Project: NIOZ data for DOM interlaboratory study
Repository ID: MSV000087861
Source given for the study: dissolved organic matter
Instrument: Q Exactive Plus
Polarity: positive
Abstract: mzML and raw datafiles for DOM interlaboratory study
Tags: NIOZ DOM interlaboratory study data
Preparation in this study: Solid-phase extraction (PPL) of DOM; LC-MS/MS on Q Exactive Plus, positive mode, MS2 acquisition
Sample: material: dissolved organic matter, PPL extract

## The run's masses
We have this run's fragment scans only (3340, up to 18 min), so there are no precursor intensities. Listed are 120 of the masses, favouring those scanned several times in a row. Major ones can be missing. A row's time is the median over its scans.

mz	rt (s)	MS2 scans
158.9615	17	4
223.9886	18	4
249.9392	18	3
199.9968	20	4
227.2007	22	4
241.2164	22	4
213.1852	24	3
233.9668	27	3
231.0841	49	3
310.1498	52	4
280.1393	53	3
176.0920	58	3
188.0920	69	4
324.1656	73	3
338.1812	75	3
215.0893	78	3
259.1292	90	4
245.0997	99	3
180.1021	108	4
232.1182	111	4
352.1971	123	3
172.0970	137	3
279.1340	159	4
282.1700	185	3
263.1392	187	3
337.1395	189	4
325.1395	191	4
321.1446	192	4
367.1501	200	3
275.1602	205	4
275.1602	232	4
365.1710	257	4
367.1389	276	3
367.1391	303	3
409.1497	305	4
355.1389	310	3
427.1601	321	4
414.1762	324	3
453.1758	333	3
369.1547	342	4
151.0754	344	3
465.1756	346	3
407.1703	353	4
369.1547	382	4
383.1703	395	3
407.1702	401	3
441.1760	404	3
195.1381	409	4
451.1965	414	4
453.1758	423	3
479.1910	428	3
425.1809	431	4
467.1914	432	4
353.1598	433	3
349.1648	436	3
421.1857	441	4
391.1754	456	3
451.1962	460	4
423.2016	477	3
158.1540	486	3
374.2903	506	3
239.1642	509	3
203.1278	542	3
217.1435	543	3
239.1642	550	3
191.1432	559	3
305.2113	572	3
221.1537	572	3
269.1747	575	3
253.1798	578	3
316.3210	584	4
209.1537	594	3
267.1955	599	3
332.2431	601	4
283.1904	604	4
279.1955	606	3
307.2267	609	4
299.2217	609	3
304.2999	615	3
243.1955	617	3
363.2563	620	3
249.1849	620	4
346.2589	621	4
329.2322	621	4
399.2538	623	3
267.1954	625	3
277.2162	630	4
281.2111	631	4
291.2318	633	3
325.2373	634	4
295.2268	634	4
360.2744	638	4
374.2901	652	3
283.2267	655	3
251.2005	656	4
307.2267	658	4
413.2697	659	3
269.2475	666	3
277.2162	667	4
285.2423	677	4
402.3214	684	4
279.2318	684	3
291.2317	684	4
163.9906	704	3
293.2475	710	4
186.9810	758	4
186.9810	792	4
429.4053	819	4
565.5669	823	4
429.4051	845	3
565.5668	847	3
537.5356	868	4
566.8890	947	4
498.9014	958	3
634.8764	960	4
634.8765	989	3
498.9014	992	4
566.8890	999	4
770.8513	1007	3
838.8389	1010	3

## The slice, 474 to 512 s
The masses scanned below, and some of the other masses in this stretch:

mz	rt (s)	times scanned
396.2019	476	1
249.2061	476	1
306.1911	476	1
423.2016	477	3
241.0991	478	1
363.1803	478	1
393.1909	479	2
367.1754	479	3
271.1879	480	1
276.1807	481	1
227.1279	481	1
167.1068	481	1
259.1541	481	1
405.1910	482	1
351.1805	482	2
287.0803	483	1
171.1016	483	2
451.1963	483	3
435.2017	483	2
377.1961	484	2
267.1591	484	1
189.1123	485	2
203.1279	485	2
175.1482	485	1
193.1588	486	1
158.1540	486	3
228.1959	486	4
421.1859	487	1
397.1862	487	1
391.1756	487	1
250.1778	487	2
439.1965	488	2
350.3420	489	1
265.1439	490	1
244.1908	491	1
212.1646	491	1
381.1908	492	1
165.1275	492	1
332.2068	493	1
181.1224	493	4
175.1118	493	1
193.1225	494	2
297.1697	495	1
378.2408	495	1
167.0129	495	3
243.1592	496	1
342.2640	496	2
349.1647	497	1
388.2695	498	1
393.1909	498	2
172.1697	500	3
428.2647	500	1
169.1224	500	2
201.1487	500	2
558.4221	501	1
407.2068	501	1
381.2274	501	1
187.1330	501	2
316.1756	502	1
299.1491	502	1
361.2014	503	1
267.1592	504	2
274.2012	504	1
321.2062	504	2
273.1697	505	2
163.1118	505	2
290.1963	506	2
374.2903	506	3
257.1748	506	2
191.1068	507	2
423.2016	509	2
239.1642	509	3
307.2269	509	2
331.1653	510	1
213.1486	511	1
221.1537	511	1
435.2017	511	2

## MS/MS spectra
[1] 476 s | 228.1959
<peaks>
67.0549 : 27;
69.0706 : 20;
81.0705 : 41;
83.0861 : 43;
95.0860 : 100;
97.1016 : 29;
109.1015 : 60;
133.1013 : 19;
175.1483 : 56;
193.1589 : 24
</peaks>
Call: Ion formula C13H26NO2+; adduct and structure open. Confidence 1.00. Likely class: Fatty Acyls.
Peak assignments: 67.0549 C5H7+ (loss of C8H19NO2) | 69.0706 C5H9+ (loss of C8H17NO2) | 81.0705 C6H9+ (loss of C7H17NO2) | 83.0861 C6H11+ (loss of C7H15NO2) | 95.0860 C7H11+ (loss of C6H15NO2) | 97.1016 C7H13+ (loss of C6H13NO2) | 109.1015 C8H13+ (loss of C5H13NO2) | 133.1013 C10H13+ | 175.1483 C13H19+ (loss of 2 H2O + NH3) | 193.1589 C13H21O+ (loss of H2O + NH3)

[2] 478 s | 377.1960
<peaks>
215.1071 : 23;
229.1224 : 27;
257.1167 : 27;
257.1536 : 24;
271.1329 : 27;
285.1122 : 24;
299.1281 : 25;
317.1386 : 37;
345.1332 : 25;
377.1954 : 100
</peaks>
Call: Ion C21H29O6+, likely [M+H]+ of C21H28O6; structure open. Confidence 0.83.
Peak assignments: 215.1071 C14H15O2+ (loss of C7H14O4) | 229.1224 C15H17O2+ (loss of C6H12O4) | 257.1536 C17H21O2+ (loss of C4H8O4) | 271.1329 C17H19O3+ (loss of C4H10O3) | 299.1281 C18H19O4+ | 317.1386 C18H21O5+ (loss of C3H8O) | 377.1954 C21H29O6+ (precursor)

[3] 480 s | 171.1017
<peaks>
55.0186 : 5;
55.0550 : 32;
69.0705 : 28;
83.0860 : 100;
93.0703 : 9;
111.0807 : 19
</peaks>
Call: Ion formula C9H15O3+; adduct and structure open. Confidence 1.00.
Peak assignments: 55.0186 C3H3O+ (loss of C6H12O2) | 55.0550 C4H7+ (loss of C5H8O3) | 69.0705 C5H9+ (loss of C4H6O3) | 83.0860 C6H11+ (loss of C3H4O3) | 93.0703 C7H9+ (loss of C2H6O3) | 111.0807 C7H11O+ (loss of C2H4O2)

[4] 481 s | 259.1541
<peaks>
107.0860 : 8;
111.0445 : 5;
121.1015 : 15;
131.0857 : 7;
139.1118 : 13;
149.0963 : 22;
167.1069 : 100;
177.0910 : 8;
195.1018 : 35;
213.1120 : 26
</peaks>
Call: Tentatively dimethyl 4-oxoundecanedioate, COC(=O)CCCCCCC(=O)CCC(=O)OC or a related isomer (C13H22O5, [M+H]+). Confidence 0.51.
Structure candidates for C13H22O5 [M+H]+, most likely first: dimethyl 4-oxoundecanedioate, COC(=O)CCCCCCC(=O)CCC(=O)OC 0.14 | something else 0.86
Peak assignments: 107.0860 C8H11+ (loss of C5H12O5) | 111.0445 C6H7O2+ (loss of C7H16O3) | 121.1015 C9H13+ (loss of C4H10O5) | 131.0857 C10H11+ | 139.1118 C9H15O+ (loss of C4H8O4) | 149.0963 C10H13O+ | 167.1069 C10H15O2+ (loss of C3H8O3) | 177.0910 C11H13O2+ | 195.1018 C11H15O3+ | 213.1120 C11H17O4+ (loss of C2H6O)

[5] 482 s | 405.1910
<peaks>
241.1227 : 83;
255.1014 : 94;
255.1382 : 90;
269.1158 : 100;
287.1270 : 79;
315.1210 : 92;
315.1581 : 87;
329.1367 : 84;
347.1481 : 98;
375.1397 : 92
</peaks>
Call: Ion formula C22H29O7+; adduct and structure open. This ion alone may not settle the call.

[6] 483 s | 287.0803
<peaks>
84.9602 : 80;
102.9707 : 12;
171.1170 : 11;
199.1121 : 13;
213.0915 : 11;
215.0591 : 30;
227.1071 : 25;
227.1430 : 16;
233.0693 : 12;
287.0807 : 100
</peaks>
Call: Not annotated.

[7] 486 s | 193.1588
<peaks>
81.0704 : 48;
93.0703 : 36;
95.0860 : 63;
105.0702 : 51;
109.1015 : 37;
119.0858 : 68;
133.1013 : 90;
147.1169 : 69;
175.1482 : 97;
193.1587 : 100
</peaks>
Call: Ion formula C13H21O+; adduct and structure open. Possibly formed in the source. Confidence 1.00.
Peak assignments: 81.0704 C6H9+ (loss of C7H12O) | 93.0703 C7H9+ (loss of C6H12O) | 95.0860 C7H11+ (loss of C6H10O) | 105.0702 C8H9+ (loss of C5H12O) | 109.1015 C8H13+ (loss of C5H8O) | 119.0858 C9H11+ (loss of C4H10O) | 133.1013 C10H13+ (loss of C3H8O) | 147.1169 C11H15+ (loss of C2H6O) | 175.1482 C13H19+ (loss of H2O) | 193.1587 C13H21O+ (precursor)

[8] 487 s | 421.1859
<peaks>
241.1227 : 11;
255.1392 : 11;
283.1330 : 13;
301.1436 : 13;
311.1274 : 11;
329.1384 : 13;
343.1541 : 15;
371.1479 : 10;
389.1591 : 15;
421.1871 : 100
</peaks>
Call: Ion C22H29O8+, likely [M+H]+ of C22H28O8; structure open. Confidence 0.85.
Peak assignments: 241.1227 C16H17O2+ (loss of C6H12O6) | 255.1392 C17H19O2+ (loss of C5H10O6) | 283.1330 C18H19O3+ (loss of C4H10O5) | 301.1436 C18H21O4+ (loss of C4H8O4) | 329.1384 C19H21O5+ (loss of C3H8O3) | 343.1541 C20H23O5+ (loss of C2H6O3) | 421.1871 C22H29O8+ (precursor)

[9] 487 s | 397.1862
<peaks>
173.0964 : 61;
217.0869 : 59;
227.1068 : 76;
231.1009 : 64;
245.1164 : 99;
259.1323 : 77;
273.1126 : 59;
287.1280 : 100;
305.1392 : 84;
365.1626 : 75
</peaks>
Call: Ion C20H29O8+, likely [M+H]+ of C20H28O8; structure open. Confidence 0.93.
Peak assignments: 173.0964 C12H13O+ | 217.0869 C13H13O3+ (loss of C7H16O5) | 287.1280 C17H19O4+ | 305.1392 C17H21O5+ (loss of C3H8O3)

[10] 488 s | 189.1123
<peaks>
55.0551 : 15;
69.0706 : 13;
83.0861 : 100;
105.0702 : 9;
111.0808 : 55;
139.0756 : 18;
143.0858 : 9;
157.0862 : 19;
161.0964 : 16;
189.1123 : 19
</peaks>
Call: Ion C9H17O4+, likely [M+H]+ of C9H16O4; structure open. Confidence 0.98.
Structure candidates for C9H16O4 [M+H]+, most likely first: Suberic acid monomethyl ester, COC(=O)CCCCCCC(=O)O 0.08 | Azelaic acid, O=C(O)CCCCCCCC(=O)O 0.04 | something else 0.88
Peak assignments: 55.0551 C4H7+ (loss of C5H10O4) | 69.0706 C5H9+ (loss of C4H8O4) | 83.0861 C6H11+ (loss of C3H6O4) | 105.0702 C8H9+ | 111.0808 C7H11O+ (loss of C2H6O3) | 139.0756 C8H11O2+ | 157.0862 C8H13O3+ (loss of CH4O) | 189.1123 C9H17O4+ (precursor)

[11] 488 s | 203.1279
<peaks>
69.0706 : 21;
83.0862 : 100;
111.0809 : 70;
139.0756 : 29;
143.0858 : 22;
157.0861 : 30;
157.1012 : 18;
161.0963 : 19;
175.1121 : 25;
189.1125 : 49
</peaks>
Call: Ion C10H19O4+, likely [M+H]+ of C10H18O4; structure open. Confidence 0.92. Likely class: Fatty Acyls.
Structure candidates for C10H18O4 [M+H]+, most likely first: 8-ethoxy-8-oxooctanoic acid, CCOC(=O)CCCCCCC(=O)O 0.18 | Dimethyl suberate, COC(=O)CCCCCCC(=O)OC 0.13 | Sebacic acid, O=C(O)CCCCCCCCC(=O)O 0.09 | COC(=O)CCCCCCCC(=O)O 0.08 | something else 0.52
Peak assignments: 69.0706 C5H9+ (loss of C5H10O4) | 83.0862 C6H11+ (loss of C4H8O4) | 111.0809 C7H11O+ (loss of C3H8O3) | 139.0756 C8H11O2+ | 157.0861 C8H13O3+ (loss of C2H6O) | 189.1125 C9H17O4+ (loss of CH2)

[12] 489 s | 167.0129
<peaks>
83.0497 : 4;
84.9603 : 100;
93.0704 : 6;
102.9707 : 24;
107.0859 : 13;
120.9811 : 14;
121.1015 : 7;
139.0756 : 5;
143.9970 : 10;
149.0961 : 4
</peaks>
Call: Likely inorganic or metal-containing ion. Confidence 0.80.

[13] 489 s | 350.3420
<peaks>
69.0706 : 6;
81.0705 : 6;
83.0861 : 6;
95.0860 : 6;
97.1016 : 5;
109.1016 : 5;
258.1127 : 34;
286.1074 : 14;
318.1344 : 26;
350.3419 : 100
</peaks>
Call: Tentative composition C23H44NO+.

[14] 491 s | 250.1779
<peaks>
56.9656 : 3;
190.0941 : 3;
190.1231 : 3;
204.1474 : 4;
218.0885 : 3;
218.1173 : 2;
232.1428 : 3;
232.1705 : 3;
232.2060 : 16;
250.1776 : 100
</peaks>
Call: Ion formula C13H25NNaO2+; adduct and structure open. This ion alone may not settle the call.

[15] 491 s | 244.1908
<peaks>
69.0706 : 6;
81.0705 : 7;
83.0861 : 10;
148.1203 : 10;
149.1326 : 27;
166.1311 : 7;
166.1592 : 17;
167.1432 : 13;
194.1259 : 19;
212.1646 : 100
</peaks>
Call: Ion C13H26NO3+, likely [M+H]+ of C13H25NO3; structure open. Confidence 0.97.
Peak assignments: 69.0706 C5H9+ (loss of C8H17NO3) | 81.0705 C6H9+ (loss of C7H17NO3) | 83.0861 C6H11+ (loss of C7H15NO3) | 149.1326 C11H17+ | 166.1592 C11H20N+ (loss of C2H6O3) | 167.1432 C11H19O+ (loss of C2H7NO2) | 212.1646 C12H22NO2+ (loss of CH4O)

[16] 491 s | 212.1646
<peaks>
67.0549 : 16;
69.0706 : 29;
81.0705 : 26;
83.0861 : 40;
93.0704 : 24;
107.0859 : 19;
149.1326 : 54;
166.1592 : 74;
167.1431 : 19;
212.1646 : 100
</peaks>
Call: Level 3: related to the [M+H-H2O]+ ion of Dodecanedioic acid, O=C(O)CCCCCCCCCCC(=O)O, with +HN -O (-0.9840 Da). That gives C12H22NO2+. The scaffold is a hypothesis.
Peak assignments: 67.0549 C5H7+ (loss of C7H15NO2) | 69.0706 C5H9+ (loss of C7H13NO2) | 81.0705 C6H9+ (loss of C6H13NO2) | 83.0861 C6H11+ (loss of C6H11NO2) | 93.0704 C7H9+ (loss of C5H13NO2) | 107.0859 C8H11+ (loss of C4H11NO2) | 149.1326 C11H17+ (loss of CH5NO2) | 166.1592 C11H20N+ (loss of CH2O2) | 167.1431 C11H19O+ (loss of CH3NO) | 212.1646 C12H22NO2+ (precursor)

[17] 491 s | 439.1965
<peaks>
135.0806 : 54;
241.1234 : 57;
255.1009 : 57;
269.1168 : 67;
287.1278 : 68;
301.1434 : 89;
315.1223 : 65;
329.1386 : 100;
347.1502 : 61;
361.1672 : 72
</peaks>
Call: Ion C22H31O9+, likely [M+H]+ of C22H30O9; structure open. Confidence 0.74.
Peak assignments: 135.0806 C9H11O+ | 241.1234 C16H17O2+ (loss of C6H14O7) | 287.1278 C17H19O4+ (loss of C5H12O5) | 301.1434 C18H21O4+ (loss of C4H10O5) | 329.1386 C19H21O5+ | 347.1502 C19H23O6+ (loss of C3H8O3)

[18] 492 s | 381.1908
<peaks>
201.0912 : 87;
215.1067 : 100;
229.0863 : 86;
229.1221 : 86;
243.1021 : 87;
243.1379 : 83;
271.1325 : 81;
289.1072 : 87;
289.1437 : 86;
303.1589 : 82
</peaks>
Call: Ion C20H29O7+, likely [M+H]+ of C20H28O7; structure open. Confidence 0.77.
Peak assignments: 201.0912 C13H13O2+ (loss of C7H16O5) | 215.1067 C14H15O2+ (loss of C6H14O5) | 229.1221 C15H17O2+ (loss of C5H12O5) | 243.1379 C16H19O2+ (loss of C4H10O5) | 289.1437 C17H21O4+ (loss of C3H8O3)

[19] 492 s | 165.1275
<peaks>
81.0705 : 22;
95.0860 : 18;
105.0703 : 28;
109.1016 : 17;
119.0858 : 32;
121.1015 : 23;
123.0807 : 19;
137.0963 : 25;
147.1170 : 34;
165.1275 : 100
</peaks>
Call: Ion formula C11H17O+; adduct and structure open. Confidence 1.00.
Peak assignments: 81.0705 C6H9+ (loss of C5H8O) | 95.0860 C7H11+ (loss of C4H6O) | 105.0703 C8H9+ (loss of C3H8O) | 109.1016 C8H13+ (loss of C3H4O) | 119.0858 C9H11+ (loss of C2H6O) | 121.1015 C9H13+ (loss of C2H4O) | 123.0807 C8H11O+ (loss of C3H6) | 137.0963 C9H13O+ (loss of C2H4) | 147.1170 C11H15+ (loss of H2O) | 165.1275 C11H17O+ (precursor)

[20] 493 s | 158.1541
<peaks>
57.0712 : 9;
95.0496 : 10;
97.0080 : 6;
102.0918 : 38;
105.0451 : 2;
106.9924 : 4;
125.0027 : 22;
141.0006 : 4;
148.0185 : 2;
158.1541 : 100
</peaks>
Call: Ion C9H20NO+, likely [M+H]+ of C9H19NO; structure open.

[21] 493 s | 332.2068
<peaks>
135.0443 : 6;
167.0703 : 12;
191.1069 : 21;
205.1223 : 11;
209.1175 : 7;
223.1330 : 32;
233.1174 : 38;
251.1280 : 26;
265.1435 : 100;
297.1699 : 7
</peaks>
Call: Ion C16H30NO6+, likely [M+NH4]+ of C16H26O6; structure open. Confidence 1.00.
Peak assignments: 135.0443 C8H7O2+ | 167.0703 C9H11O3+ | 205.1223 C13H17O2+ | 223.1330 C13H19O3+ | 233.1174 C14H17O3+ | 251.1280 C14H19O4+ | 265.1435 C15H21O4+ | 297.1699 C16H25O5+ (loss of H2O + NH3)

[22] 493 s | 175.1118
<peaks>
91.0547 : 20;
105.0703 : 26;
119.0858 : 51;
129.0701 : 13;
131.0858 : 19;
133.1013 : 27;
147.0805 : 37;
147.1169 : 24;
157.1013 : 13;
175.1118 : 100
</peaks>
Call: Ion formula C12H15O+; adduct and structure open. Confidence 1.00.
Peak assignments: 91.0547 C7H7+ (loss of C5H8O) | 105.0703 C8H9+ (loss of C4H6O) | 119.0858 C9H11+ (loss of C3H4O) | 129.0701 C10H9+ (loss of C2H6O) | 131.0858 C10H11+ (loss of C2H4O) | 133.1013 C10H13+ (loss of C2H2O) | 147.0805 C10H11O+ (loss of C2H4) | 147.1169 C11H15+ (loss of CO) | 157.1013 C12H13+ (loss of H2O) | 175.1118 C12H15O+ (precursor)

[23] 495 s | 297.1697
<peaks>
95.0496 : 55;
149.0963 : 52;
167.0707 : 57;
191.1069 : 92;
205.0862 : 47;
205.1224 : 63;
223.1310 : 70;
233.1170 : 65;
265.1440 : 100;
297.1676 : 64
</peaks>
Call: Ion C16H25O5+, likely [M+H]+ of C16H24O5; structure open. Confidence 0.88.
Peak assignments: 95.0496 C6H7O+ | 149.0963 C10H13O+ (loss of C6H12O4) | 167.0707 C9H11O3+ (loss of C7H14O2) | 191.1069 C12H15O2+ (loss of C4H10O3) | 205.1224 C13H17O2+ (loss of C3H8O3) | 233.1170 C14H17O3+ | 265.1440 C15H21O4+ (loss of CH4O) | 297.1676 C16H25O5+ (precursor)

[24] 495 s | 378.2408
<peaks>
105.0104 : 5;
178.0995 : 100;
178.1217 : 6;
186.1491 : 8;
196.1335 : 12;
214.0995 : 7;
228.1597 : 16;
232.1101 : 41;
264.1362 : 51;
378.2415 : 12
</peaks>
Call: Candidate ion formulas, none certain: C18H37NO5P+ 0.84; C19H37ClNO4+ 0.11. If right, neutral C18H36NO5P, [M+H]+. If C18H37NO5P+: assigned ions: 264.1362 C11H23NO4P+, 232.1101 C10H19NO3P+, 196.1335 C11H18NO2+, 186.1491 C10H20NO2+.

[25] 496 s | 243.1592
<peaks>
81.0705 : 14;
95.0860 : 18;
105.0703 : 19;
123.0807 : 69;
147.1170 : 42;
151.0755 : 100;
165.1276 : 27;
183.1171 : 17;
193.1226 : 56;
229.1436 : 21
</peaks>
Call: Ion formula C13H23O4+; adduct and structure open. This ion alone may not settle the call. Confidence 0.98.
Peak assignments: 81.0705 C6H9+ (loss of C7H14O4) | 95.0860 C7H11+ (loss of C6H12O4) | 105.0703 C8H9+ | 123.0807 C8H11O+ (loss of C5H12O3) | 147.1170 C11H15+ | 165.1276 C11H17O+ (loss of C2H6O3) | 193.1226 C12H17O2+ | 229.1436 C12H21O4+ (loss of CH2)

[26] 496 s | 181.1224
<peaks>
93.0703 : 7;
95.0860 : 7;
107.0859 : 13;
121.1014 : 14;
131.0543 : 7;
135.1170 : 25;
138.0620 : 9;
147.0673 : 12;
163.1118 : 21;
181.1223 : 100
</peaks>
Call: Likely Dihydroactinidiolide, CC1(C)CCCC2(C)OC(=O)C=C12 (C11H16O2, [M+H]+). Confidence 0.80. Likely class: Benzofurans.
Structure candidates for C11H16O2 [M+H]+, most likely first: Dihydroactinidiolide, CC1(C)CCCC2(C)OC(=O)C=C12 0.80 | something else 0.20
Peak assignments: 93.0703 C7H9+ (loss of C4H8O2) | 95.0860 C7H11+ (loss of C4H6O2) | 107.0859 C8H11+ (loss of C3H6O2) | 121.1014 C9H13+ (loss of C2H4O2) | 135.1170 C10H15+ (loss of CH2O2) | 163.1118 C11H15O+ (loss of H2O) | 181.1223 C11H17O2+ (precursor)

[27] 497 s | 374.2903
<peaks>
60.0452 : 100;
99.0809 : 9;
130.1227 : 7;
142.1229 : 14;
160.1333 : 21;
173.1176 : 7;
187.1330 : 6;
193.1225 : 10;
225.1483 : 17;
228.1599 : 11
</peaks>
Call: Ion C20H40NO5+, likely [M+H]+ of C20H39NO5; structure open. Confidence 0.75.
Peak assignments: 60.0452 C2H6NO+ | 99.0809 C6H11O+ | 130.1227 C7H16NO+ | 142.1229 C8H16NO+ | 160.1333 C8H18NO2+ | 173.1176 C9H17O3+ | 187.1330 C10H19O3+ (loss of C10H21NO2) | 193.1225 C12H17O2+ | 228.1599 C12H22NO3+ (loss of C8H18O2)

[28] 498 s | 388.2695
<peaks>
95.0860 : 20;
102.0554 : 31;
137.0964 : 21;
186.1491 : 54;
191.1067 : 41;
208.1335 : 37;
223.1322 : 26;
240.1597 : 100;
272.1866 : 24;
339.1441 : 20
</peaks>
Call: Level 4: C20H37NO6 | [M+H]+.
Peak assignments: 95.0860 C7H11+ | 102.0554 C4H8NO2+ | 137.0964 C9H13O+ | 186.1491 C10H20NO2+ | 191.1067 C12H15O2+ | 208.1335 C12H18NO2+ | 240.1597 C13H22NO3+ (loss of C7H16O3) | 272.1866 C14H26NO4+ (loss of C6H12O2)

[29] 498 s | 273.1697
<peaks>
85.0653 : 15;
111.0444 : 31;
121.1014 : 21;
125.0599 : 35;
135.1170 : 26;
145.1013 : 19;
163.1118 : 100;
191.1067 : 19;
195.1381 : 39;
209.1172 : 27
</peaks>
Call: Ion C14H25O5+, likely [M+H]+ of C14H24O5; structure open. Confidence 0.97.
Peak assignments: 85.0653 C5H9O+ (loss of C9H16O4) | 111.0444 C6H7O2+ (loss of C8H18O3) | 121.1014 C9H13+ (loss of C5H12O5) | 125.0599 C7H9O2+ (loss of C7H16O3) | 135.1170 C10H15+ (loss of C4H10O5) | 145.1013 C11H13+ | 163.1118 C11H15O+ | 191.1067 C12H15O2+ | 195.1381 C12H19O2+ (loss of C2H6O3) | 209.1172 C12H17O3+

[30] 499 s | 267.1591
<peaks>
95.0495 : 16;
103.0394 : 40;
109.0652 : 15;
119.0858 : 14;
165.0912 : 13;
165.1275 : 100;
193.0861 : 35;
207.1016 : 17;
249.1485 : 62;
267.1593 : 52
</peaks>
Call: Ion formula C15H23O4+; adduct and structure open. Confidence 1.00.
Peak assignments: 95.0495 C6H7O+ (loss of C9H16O3) | 103.0394 C4H7O3+ (loss of C11H16O) | 109.0652 C7H9O+ (loss of C8H14O3) | 119.0858 C9H11+ (loss of C6H12O4) | 165.0912 C10H13O2+ (loss of C5H10O2) | 165.1275 C11H17O+ (loss of C4H6O3) | 193.0861 C11H13O3+ (loss of C4H10O) | 207.1016 C12H15O3+ (loss of C3H8O) | 249.1485 C15H21O3+ (loss of H2O) | 267.1593 C15H23O4+ (precursor)

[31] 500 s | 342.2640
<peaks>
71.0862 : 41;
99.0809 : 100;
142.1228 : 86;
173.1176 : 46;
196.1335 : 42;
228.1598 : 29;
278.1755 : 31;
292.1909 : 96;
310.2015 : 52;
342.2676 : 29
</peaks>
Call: Ion formula C19H36NO4+; adduct and structure open. Confidence 0.96.
Peak assignments: 71.0862 C5H11+ | 99.0809 C6H11O+ | 142.1228 C8H16NO+ | 173.1176 C9H17O3+ (loss of C10H19NO) | 196.1335 C11H18NO2+ (loss of C8H18O2) | 228.1598 C12H22NO3+ (loss of C7H14O) | 342.2676 C19H36NO4+ (precursor)

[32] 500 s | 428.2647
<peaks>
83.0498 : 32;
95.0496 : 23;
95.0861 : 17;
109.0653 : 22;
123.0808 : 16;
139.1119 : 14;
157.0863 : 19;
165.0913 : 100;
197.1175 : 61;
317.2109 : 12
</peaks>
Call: Ion C22H38NO7+, likely [M+H]+ of C22H37NO7; structure open. Confidence 0.89.
Peak assignments: 83.0498 C5H7O+ | 95.0496 C6H7O+ | 95.0861 C7H11+ | 109.0653 C7H9O+ | 123.0808 C8H11O+ | 139.1119 C9H15O+ | 157.0863 C8H13O3+ | 165.0913 C10H13O2+ | 197.1175 C11H17O3+

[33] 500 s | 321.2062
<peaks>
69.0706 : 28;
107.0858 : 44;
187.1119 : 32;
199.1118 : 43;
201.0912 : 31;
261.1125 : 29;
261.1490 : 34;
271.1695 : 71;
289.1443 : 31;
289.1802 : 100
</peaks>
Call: Ion C19H29O4+, likely [M+H]+ of C19H28O4; structure open. Confidence 0.85.
Peak assignments: 69.0706 C5H9+ | 107.0858 C8H11+ | 187.1119 C13H15O+ (loss of C6H14O3) | 261.1490 C16H21O3+ (loss of C3H8O) | 271.1695 C18H23O2+ | 289.1802 C18H25O3+ (loss of CH4O)

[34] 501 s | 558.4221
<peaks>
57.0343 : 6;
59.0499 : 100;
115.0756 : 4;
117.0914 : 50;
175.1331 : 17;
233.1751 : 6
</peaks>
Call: Likely PPG (9), CC(O)COC(C)COC(C)COC(C)COC(C)COC(C)COC(C)COC(C)COC(C)CO (C27H56O10, [M+NH4]+). Confidence 0.89. Likely class: Organooxygen compounds.
Structure candidates for C27H56O10 [M+NH4]+, most likely first: PPG (9), CC(O)COC(C)COC(C)COC(C)COC(C)COC(C)COC(C)COC(C)COC(C)CO 0.89 | something else 0.11
Peak assignments: 57.0343 C3H5O+ | 59.0499 C3H7O+ | 115.0756 C6H11O2+ | 117.0914 C6H13O2+ | 175.1331 C9H19O3+ | 233.1751 C12H25O4+

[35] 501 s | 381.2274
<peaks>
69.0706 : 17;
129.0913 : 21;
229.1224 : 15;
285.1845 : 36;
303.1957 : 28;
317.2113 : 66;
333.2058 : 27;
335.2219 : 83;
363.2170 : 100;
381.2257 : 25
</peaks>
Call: Ion C21H33O6+, likely [M+H]+ of C21H32O6; structure open. Confidence 0.82.
Peak assignments: 69.0706 C5H9+ | 129.0913 C7H13O2+ | 303.1957 C19H27O3+ (loss of C2H6O3) | 317.2113 C20H29O3+ (loss of CH2O2 + H2O) | 335.2219 C20H31O4+ (loss of CH2O2) | 363.2170 C21H31O5+ (loss of H2O) | 381.2257 C21H33O6+ (precursor)

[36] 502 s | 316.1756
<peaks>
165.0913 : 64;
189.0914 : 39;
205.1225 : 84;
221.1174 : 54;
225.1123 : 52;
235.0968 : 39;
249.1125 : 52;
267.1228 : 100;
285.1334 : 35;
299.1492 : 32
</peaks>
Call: Ion formula C15H26NO6+; adduct and structure open. Confidence 1.00.
Peak assignments: 165.0913 C10H13O2+ (loss of C5H13NO4) | 189.0914 C12H13O2+ | 205.1225 C13H17O2+ | 221.1174 C13H17O3+ | 225.1123 C12H17O4+ (loss of C3H9NO2) | 235.0968 C13H15O4+ | 249.1125 C14H17O4+ | 267.1228 C14H19O5+ | 285.1334 C14H21O6+ (loss of CH5N) | 299.1492 C15H23O6+ (loss of NH3)

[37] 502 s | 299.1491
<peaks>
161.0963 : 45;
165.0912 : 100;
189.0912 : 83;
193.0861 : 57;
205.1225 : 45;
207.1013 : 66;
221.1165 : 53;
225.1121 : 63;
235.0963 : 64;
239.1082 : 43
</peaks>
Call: Ion C15H23O6+, likely [M+H]+ of C15H22O6; structure open. Confidence 0.94.
Peak assignments: 161.0963 C11H13O+ (loss of C4H10O5) | 165.0912 C10H13O2+ (loss of C5H10O4) | 189.0912 C12H13O2+ | 193.0861 C11H13O3+ (loss of C4H10O3) | 205.1225 C13H17O2+ (loss of C2H6O4) | 207.1013 C12H15O3+ (loss of C3H8O3) | 225.1121 C12H17O4+ (loss of C3H6O2) | 235.0963 C13H15O4+

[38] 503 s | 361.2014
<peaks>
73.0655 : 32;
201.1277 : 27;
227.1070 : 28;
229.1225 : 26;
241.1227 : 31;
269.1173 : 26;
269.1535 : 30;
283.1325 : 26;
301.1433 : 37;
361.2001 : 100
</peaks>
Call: Ion formula C21H29O5+; adduct and structure open. Confidence 1.00.
Peak assignments: 73.0655 C4H9O+ | 201.1277 C14H17O+ (loss of C7H12O4) | 227.1070 C15H15O2+ (loss of C6H14O3) | 229.1225 C15H17O2+ (loss of C6H12O3) | 241.1227 C16H17O2+ (loss of C5H12O3) | 269.1535 C18H21O2+ (loss of C3H8O3) | 361.2001 C21H29O5+ (precursor)

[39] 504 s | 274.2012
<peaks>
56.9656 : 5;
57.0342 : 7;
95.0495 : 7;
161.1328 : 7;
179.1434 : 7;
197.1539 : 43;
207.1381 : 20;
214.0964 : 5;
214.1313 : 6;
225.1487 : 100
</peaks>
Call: Ion C14H28NO4+, likely [M+NH4]+ of C14H24O4; structure open. Confidence 0.95.
Peak assignments: 57.0342 C3H5O+ | 95.0495 C6H7O+ | 161.1328 C12H17+ | 179.1434 C12H19O+ | 197.1539 C12H21O2+ (loss of C2H7NO2) | 207.1381 C13H19O2+ | 225.1487 C13H21O3+

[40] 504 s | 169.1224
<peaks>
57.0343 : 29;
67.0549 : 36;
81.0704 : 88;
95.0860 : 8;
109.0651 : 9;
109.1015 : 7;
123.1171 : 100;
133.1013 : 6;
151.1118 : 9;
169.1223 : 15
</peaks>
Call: Ion formula C10H17O2+; adduct and structure open. Confidence 1.00.
Peak assignments: 57.0343 C3H5O+ (loss of C7H12O) | 67.0549 C5H7+ (loss of C5H10O2) | 81.0704 C6H9+ (loss of C4H8O2) | 95.0860 C7H11+ (loss of C3H6O2) | 109.0651 C7H9O+ (loss of C3H8O) | 109.1015 C8H13+ (loss of C2H4O2) | 123.1171 C9H15+ (loss of CH2O2) | 133.1013 C10H13+ (loss of 2 H2O) | 151.1118 C10H15O+ (loss of H2O) | 169.1223 C10H17O2+ (precursor)

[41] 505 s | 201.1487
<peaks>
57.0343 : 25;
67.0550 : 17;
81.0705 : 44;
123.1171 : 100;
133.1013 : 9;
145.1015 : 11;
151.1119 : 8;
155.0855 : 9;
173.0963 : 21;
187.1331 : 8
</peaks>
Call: Ion C11H21O3+, likely [M+H]+ of C11H20O3; structure open. Confidence 0.97.
Peak assignments: 57.0343 C3H5O+ (loss of C8H16O2) | 67.0550 C5H7+ (loss of C6H14O3) | 81.0705 C6H9+ (loss of C5H12O3) | 123.1171 C9H15+ (loss of C2H6O3) | 133.1013 C10H13+ | 151.1119 C10H15O+ | 187.1331 C10H19O3+ (loss of CH2)

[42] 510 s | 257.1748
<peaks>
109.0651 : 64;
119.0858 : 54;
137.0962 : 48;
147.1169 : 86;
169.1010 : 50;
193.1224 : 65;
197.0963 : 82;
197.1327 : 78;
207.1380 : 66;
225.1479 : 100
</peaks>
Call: Elutes with scan 39, and together they fit one molecule, C14H24O4, as [M+NH4]+ there and [M+H]+ here. The ion is then C14H25O4+.
Peak assignments: 109.0651 C7H9O+ (loss of C7H16O3) | 119.0858 C9H11+ | 137.0962 C9H13O+ (loss of C5H12O3) | 147.1169 C11H15+ | 169.1010 C13H13+ | 193.1224 C12H17O2+ | 207.1380 C13H19O2+

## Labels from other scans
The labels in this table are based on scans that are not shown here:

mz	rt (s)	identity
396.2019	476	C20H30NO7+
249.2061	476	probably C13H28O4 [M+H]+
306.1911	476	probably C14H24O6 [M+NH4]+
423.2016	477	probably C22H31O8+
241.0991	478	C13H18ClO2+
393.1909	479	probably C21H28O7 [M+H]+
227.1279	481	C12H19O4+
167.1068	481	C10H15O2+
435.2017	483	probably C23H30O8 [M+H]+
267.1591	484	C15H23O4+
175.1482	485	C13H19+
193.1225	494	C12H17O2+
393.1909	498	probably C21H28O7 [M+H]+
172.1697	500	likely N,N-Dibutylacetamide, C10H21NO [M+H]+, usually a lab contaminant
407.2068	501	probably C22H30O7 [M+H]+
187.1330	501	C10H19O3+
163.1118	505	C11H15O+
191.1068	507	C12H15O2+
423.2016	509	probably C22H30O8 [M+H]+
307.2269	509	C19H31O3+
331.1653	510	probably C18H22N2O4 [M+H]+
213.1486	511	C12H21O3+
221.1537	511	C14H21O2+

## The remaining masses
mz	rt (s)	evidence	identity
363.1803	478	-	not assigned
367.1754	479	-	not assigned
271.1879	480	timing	probably [M+Na]+ of the molecule that gives 249.2061 (C13H28O4)
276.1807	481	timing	probably [M+NH4]+ of the molecule that gives 259.1541 (tentatively dimethyl 4-oxoundecanedioate or an isomer)
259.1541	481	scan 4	tentatively dimethyl 4-oxoundecanedioate or an isomer, C13H22O5 [M+H]+
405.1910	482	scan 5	probably C22H29O7+
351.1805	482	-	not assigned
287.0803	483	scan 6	not assigned
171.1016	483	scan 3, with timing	probably [M+H-H2O]+ of the molecule that gives 189.1123 (C9H16O4)
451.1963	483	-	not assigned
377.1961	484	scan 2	probably C21H28O6 [M+H]+
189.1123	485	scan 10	probably C9H16O4 [M+H]+
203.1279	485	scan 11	probably C10H18O4 [M+H]+
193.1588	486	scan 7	C13H21O+
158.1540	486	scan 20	probably C9H19NO [M+H]+
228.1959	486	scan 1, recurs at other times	C13H26NO2+ (perhaps background, or a peak's tail)
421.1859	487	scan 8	probably C22H28O8 [M+H]+
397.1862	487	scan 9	probably C20H28O8 [M+H]+
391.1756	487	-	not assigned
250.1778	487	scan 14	probably C13H25NNaO2+
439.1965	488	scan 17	probably C22H30O9 [M+H]+
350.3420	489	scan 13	tentatively C23H44NO+
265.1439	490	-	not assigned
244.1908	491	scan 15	probably C13H25NO3 [M+H]+
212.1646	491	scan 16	C12H22NO2+
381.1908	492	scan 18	probably C20H28O7 [M+H]+
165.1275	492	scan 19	C11H17O+
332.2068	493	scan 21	probably C16H26O6 [M+NH4]+
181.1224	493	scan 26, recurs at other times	likely Dihydroactinidiolide, C11H16O2 [M+H]+ (perhaps background, or a peak's tail)
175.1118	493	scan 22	C12H15O+
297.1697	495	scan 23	probably C16H24O5 [M+H]+
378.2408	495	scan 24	not assigned
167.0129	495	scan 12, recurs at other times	probably an inorganic or metal-containing ion (perhaps background, or a peak's tail)
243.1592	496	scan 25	probably C13H23O4+
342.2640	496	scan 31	C19H36NO4+
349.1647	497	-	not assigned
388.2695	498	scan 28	probably C20H37NO6 [M+H]+
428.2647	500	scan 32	probably C22H37NO7 [M+H]+
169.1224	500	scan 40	C10H17O2+
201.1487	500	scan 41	probably C11H20O3 [M+H]+
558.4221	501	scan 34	likely PPG (9), C27H56O10 [M+NH4]+, usually a lab contaminant
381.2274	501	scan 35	probably C21H32O6 [M+H]+
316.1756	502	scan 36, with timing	probably [M+NH4]+ of the molecule that gives 299.1491 (C15H22O6)
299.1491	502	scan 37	probably C15H22O6 [M+H]+
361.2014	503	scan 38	C21H29O5+
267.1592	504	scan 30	C15H23O4+
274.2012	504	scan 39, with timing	probably [M+NH4]+ of the molecule that gives 257.1748 (C14H24O4)
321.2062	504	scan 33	probably C19H28O4 [M+H]+
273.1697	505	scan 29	probably C14H24O5 [M+H]+
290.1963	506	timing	probably [M+NH4]+ of the molecule that gives 273.1697 (C14H24O5)
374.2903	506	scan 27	probably C20H39NO5 [M+H]+
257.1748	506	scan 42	probably C14H24O4 [M+H]+
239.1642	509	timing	probably [M+H-H2O]+ of the molecule that gives 257.1748 (C14H24O4)
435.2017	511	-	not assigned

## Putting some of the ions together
- At 476 s, 2 masses probably come from one molecule, C13H28O4: 249.2061 [M+H]+ and 271.1879 [M+Na]+.
- At 481 s, 2 masses probably come from one molecule, tentatively dimethyl 4-oxoundecanedioate or an isomer (C13H22O5): 259.1541 [M+H]+ and 276.1807 [M+NH4]+.
- At 485 s, 2 masses probably come from one molecule, C9H16O4: 189.1123 [M+H]+ and 171.1016 [M+H-H2O]+.
- At 502 s, 2 masses probably come from one molecule, C15H22O6: 299.1491 [M+H]+ and 316.1756 [M+NH4]+.
- At 505 s, 2 masses probably come from one molecule, C14H24O5: 273.1697 [M+H]+ and 290.1963 [M+NH4]+.
- At 506 s, 3 masses probably come from one molecule, C14H24O4: 257.1748 [M+H]+, 274.2012 [M+NH4]+ and 239.1642 [M+H-H2O]+.